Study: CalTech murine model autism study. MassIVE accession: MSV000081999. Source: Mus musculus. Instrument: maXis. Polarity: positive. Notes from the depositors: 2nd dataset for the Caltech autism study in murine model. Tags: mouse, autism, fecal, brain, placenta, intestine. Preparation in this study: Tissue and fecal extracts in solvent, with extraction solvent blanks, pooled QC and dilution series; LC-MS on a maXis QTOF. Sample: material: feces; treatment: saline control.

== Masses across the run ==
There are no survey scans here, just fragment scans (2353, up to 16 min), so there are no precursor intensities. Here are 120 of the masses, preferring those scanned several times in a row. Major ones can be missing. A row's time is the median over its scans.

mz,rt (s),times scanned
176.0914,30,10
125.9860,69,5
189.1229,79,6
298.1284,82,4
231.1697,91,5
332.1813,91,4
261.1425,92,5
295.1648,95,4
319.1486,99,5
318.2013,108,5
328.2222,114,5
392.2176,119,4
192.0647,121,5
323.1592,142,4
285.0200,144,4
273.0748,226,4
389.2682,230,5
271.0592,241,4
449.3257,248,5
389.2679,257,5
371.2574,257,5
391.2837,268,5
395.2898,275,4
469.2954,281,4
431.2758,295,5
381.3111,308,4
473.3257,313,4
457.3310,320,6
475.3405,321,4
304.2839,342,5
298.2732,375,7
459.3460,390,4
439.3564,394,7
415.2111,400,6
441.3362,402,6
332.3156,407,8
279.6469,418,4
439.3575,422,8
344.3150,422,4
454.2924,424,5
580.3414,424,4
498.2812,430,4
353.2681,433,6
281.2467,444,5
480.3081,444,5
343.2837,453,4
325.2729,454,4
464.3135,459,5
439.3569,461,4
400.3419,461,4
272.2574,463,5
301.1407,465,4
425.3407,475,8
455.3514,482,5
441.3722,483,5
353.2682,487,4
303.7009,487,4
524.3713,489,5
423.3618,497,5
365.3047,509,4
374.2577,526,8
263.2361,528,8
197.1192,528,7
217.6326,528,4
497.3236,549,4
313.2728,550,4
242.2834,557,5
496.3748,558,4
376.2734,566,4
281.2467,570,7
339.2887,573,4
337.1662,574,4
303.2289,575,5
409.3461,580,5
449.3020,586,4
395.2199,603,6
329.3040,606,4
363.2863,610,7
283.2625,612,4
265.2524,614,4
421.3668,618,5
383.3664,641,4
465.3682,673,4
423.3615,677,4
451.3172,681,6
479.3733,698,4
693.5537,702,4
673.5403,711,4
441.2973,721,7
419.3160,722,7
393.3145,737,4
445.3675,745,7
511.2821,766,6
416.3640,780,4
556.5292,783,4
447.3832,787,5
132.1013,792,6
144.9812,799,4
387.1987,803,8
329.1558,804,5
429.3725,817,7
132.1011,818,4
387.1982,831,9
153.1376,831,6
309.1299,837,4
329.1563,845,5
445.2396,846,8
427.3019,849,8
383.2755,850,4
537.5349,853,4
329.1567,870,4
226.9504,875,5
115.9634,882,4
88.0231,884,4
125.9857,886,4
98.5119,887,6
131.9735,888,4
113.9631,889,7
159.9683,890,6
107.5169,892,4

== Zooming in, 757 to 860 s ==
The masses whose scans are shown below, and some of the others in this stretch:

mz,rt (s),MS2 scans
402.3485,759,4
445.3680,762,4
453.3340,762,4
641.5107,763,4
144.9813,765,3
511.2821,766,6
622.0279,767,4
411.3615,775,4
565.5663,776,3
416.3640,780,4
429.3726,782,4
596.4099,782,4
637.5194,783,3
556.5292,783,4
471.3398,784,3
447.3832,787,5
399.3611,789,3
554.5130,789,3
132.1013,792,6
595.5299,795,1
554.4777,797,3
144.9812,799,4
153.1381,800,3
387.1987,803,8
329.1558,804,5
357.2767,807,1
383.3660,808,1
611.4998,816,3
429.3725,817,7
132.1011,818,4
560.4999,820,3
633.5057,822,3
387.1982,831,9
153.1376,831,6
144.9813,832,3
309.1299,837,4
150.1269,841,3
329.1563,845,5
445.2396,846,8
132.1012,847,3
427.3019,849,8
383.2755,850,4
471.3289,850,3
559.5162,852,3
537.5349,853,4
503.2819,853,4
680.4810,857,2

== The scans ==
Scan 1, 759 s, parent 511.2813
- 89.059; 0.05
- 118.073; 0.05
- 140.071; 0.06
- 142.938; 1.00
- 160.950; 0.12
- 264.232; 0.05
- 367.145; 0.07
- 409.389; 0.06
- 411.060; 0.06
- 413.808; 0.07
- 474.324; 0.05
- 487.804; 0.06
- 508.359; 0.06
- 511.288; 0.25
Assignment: By mass alone: 140.071 C7H10NO2+, 89.059 C4H9O2+.

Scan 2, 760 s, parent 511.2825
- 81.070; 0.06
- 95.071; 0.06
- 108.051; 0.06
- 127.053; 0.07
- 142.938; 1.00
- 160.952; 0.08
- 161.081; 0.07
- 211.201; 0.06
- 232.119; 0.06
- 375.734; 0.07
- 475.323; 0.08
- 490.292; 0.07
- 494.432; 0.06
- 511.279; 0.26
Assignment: By mass alone: 127.053 C10H7+, 81.070 C6H9+.

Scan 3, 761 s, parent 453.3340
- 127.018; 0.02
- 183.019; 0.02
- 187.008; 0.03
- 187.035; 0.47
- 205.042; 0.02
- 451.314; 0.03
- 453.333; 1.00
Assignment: Tentative composition C30H45O3+. A better scan would help confirm this.

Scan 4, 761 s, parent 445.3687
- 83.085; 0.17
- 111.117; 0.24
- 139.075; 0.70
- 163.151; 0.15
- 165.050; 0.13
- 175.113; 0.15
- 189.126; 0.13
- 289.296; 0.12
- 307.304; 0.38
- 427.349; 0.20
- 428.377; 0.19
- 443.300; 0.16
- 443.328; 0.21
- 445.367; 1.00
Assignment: The ion is C29H49O3+. A better scan would help confirm this.

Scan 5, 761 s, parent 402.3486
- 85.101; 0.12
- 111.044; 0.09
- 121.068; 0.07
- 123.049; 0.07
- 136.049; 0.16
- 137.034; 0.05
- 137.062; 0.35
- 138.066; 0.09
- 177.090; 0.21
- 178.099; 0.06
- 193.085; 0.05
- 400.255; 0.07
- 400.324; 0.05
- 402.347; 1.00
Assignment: By mass alone: 111.044 C6H7O2+, 85.101 C6H13+.

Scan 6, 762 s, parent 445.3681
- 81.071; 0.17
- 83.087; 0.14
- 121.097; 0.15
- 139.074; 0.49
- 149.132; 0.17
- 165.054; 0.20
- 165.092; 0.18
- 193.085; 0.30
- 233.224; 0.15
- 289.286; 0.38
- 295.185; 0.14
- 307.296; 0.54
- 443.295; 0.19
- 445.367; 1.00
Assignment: The ion is C29H49O3+. A better scan would help confirm this.

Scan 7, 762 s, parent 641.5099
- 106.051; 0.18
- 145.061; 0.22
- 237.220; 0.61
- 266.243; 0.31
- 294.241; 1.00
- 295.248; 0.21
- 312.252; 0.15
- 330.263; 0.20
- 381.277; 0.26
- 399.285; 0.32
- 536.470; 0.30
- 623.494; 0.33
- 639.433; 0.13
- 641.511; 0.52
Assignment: Ion C36H69N2O7+, likely [M+H]+ of C36H68N2O7; structure open. Likely class: Carboxylic acids and derivatives. A better scan would help confirm this.
Candidates for C36H68N2O7 [M+H]+, with the chance of each: NAGlySer 15:0/16:0, CCCCCCCCCCCCCCC(=O)OC(CCCCCCCC)CCCCCCC(=O)NCC(=O)NC(CO)C(=O)O: 29%; CC(C)CCCCCCCCCCCC(=O)OC(CCCCCCCCCCC(C)C)CC(=O)NCC(=O)NC(CO)C(=O)O: 10%; Topostin D (D640), CCCCCCCCCCCCCC(CC(=O)NCC(=O)NC(CO)C(=O)O)OC(=O)CCCCCCCCCCCC(C)C: 9%; CCCCCCCCCCCCCC(=O)OC(CCCCCCCC)CCCCCCCC(=O)NCC(=O)NC(CO)C(=O)O: 3%; none of these: 49%
Assigned peaks: 145.061: C5H9N2O3+; 237.220: C16H29O+; 294.241: C18H32NO2+; 312.252: C18H34NO3+; 330.263: C18H36NO4+; 399.285: C21H39N2O5+; 641.511: C36H69N2O7+ precursor

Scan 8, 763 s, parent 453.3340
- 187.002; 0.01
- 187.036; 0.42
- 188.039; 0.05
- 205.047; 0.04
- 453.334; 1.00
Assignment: Tentative composition C28H46NaO3+.
Candidates for C28H46O3 [M+Na]+, with the chance of each: Cc1c(O)cc2c(c1C=O)OC(C)(CCCC(C)CCCC(C)CCCC(C)C)CC2: 11%; Cc1cc(O)c(C=O)c2c1OC(C)(CCCC(C)CCCC(C)CCCC(C)C)CC2: 10%; CC(=O)c1c(O)ccc2c1OC(C)(CCCC(C)CCCC(C)CCCC(C)C)CC2: 6%; CC(=O)c1cc2c(cc1O)OC(C)(CCCC(C)CCCC(C)CCCC(C)C)CC2: 4%; none of these: 69%
Assigned peaks: 187.036: C9H8NaO3+; 453.334: C28H46NaO3+ precursor

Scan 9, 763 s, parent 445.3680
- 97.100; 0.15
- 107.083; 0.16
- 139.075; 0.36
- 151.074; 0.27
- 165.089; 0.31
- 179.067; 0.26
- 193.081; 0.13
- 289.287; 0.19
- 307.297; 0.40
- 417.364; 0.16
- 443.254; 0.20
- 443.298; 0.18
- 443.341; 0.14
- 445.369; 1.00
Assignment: By mass alone: 139.075 C8H11O2+.

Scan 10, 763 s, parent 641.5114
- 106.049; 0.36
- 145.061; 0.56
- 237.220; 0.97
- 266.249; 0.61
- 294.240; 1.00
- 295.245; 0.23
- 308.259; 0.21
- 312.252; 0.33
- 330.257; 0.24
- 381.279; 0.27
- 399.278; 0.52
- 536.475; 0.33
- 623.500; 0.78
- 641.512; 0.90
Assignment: Losses from the precursor: H2O to 623.500.

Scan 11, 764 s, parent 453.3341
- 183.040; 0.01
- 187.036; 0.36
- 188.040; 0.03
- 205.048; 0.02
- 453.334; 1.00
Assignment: Tentative composition C28H46NaO3+.
Candidates for C28H46O3 [M+Na]+, with the chance of each: Cc1c(O)cc2c(c1C=O)OC(C)(CCCC(C)CCCC(C)CCCC(C)C)CC2: 11%; Cc1cc(O)c(C=O)c2c1OC(C)(CCCC(C)CCCC(C)CCCC(C)C)CC2: 10%; CC(=O)c1c(O)ccc2c1OC(C)(CCCC(C)CCCC(C)CCCC(C)C)CC2: 6%; CC(=O)c1cc2c(cc1O)OC(C)(CCCC(C)CCCC(C)CCCC(C)C)CC2: 4%; none of these: 69%
Assigned peaks: 187.036: C9H8NaO3+; 453.334: C28H46NaO3+ precursor

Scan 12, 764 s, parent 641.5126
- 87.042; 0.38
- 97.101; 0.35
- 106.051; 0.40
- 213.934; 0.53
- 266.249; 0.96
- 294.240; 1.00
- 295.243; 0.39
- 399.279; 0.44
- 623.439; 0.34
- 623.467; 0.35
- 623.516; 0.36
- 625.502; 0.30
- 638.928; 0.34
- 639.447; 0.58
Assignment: By mass alone: 97.101 C7H13+.

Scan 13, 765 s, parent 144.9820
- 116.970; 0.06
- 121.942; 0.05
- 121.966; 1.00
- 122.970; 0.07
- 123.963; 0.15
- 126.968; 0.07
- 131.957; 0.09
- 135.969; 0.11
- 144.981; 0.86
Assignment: Likely inorganic or metal-containing ion.

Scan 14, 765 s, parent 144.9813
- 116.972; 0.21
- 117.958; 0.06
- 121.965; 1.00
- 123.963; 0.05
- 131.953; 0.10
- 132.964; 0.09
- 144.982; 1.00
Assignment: Likely inorganic or metal-containing ion. A better scan would help confirm this.

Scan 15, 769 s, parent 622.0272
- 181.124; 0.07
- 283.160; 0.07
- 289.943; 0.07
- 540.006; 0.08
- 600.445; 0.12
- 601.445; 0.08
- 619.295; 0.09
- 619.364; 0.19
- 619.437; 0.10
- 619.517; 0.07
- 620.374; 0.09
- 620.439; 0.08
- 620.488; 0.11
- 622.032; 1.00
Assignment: No confident match or formula.

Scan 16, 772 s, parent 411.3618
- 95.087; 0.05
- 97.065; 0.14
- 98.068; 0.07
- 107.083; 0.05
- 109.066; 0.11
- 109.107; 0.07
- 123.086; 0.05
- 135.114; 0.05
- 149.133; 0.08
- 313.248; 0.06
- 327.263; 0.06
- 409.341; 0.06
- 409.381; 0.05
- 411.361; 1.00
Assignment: Tentative composition C29H47O+. A better scan would help confirm this.

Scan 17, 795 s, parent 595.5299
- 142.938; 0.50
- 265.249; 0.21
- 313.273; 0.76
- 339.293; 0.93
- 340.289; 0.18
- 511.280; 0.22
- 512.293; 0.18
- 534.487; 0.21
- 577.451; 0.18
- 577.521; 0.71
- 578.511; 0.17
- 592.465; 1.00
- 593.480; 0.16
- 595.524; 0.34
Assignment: The ion is C37H71O5+. A better scan would help confirm this. Some main peaks are unassigned, so the spectrum may be mixed.

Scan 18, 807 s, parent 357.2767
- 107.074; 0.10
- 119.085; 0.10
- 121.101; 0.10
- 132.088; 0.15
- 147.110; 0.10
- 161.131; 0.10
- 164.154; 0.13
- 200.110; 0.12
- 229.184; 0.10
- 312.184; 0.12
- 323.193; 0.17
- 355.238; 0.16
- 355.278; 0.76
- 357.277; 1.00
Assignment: By mass alone: 161.131 C12H17+, 121.101 C9H13+, 119.085 C9H11+.

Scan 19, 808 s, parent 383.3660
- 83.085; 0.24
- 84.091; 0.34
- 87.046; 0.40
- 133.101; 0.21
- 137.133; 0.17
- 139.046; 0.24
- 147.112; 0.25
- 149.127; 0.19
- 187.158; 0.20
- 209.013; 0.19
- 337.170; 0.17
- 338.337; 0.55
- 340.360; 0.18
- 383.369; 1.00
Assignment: The ion is C28H47+. A better scan would help confirm this.

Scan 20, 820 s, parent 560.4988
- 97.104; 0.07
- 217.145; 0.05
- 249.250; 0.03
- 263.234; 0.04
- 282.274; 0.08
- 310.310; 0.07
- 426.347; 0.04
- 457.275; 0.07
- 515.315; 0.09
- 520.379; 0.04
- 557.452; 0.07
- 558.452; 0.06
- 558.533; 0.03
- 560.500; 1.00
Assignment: The ion is C34H67NNaO3+. This ion alone may not settle the call.

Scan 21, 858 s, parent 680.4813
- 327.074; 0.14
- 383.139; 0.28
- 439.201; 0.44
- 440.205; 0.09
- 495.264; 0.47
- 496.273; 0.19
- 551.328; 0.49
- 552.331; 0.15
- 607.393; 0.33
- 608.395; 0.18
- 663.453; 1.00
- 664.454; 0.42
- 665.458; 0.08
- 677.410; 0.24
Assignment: [M+NH4]+ of C42H63O4P: Tris(2,4-di-tert-butylphenyl)phosphate, CC(C)(C)c1ccc(OP(=O)(Oc2ccc(C(C)(C)C)cc2C(C)(C)C)Oc2ccc(C(C)(C)C)cc2C(C)(C)C)c(C(C)(C)C)c1, or an isomer much like it.
Candidates for C42H63O4P [M+NH4]+, with the chance of each: Tris(2,4-di-tert-butylphenyl)phosphate, CC(C)(C)c1ccc(OP(=O)(Oc2ccc(C(C)(C)C)cc2C(C)(C)C)Oc2ccc(C(C)(C)C)cc2C(C)(C)C)c(C(C)(C)C)c1: 41%; none of these: 59%
Assigned peaks: 383.139: C22H24O4P+; 439.201: C26H32O4P+; 495.264: C30H40O4P+; 496.273: C30H41O4P+•; 551.328: C34H48O4P+; 608.395: C38H57O4P+•; 663.453: C42H64O4P+

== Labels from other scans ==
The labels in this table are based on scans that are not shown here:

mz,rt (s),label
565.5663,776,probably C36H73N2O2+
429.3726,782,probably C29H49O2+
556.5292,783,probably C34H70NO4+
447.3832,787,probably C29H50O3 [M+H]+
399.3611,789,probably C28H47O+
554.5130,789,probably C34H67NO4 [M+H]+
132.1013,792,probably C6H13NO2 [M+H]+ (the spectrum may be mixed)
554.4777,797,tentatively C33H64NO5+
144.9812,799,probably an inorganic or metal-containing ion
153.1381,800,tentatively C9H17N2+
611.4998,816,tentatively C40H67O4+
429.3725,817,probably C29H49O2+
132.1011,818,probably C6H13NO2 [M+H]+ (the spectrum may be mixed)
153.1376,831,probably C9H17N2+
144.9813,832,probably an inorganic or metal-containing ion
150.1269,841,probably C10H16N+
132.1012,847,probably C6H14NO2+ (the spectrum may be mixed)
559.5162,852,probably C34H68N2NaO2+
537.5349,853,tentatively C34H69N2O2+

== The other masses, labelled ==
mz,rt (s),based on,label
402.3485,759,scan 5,unknown
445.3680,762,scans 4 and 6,probably C29H49O3+
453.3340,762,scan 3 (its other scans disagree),tentatively C30H45O3+
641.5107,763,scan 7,probably C36H68N2O7 [M+H]+
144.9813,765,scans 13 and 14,probably an inorganic or metal-containing ion
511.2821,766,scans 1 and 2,unknown
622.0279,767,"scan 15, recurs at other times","unknown (perhaps background, or a peak's tail)"
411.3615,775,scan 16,tentatively C29H47O+
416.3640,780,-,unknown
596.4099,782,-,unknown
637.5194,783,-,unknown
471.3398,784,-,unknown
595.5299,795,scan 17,probably C37H71O5+ (the spectrum may be mixed)
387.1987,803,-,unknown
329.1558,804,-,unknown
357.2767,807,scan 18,unknown
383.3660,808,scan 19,probably C28H47+
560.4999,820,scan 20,probably C34H67NNaO3+
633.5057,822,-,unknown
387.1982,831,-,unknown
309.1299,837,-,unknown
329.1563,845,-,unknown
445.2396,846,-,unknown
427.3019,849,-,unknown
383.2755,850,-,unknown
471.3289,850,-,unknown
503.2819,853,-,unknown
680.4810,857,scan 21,"Tris(2,4-di-tert-butylphenyl)phosphate or an isomer, C42H63O4P [M+NH4]+, usually a lab contaminant"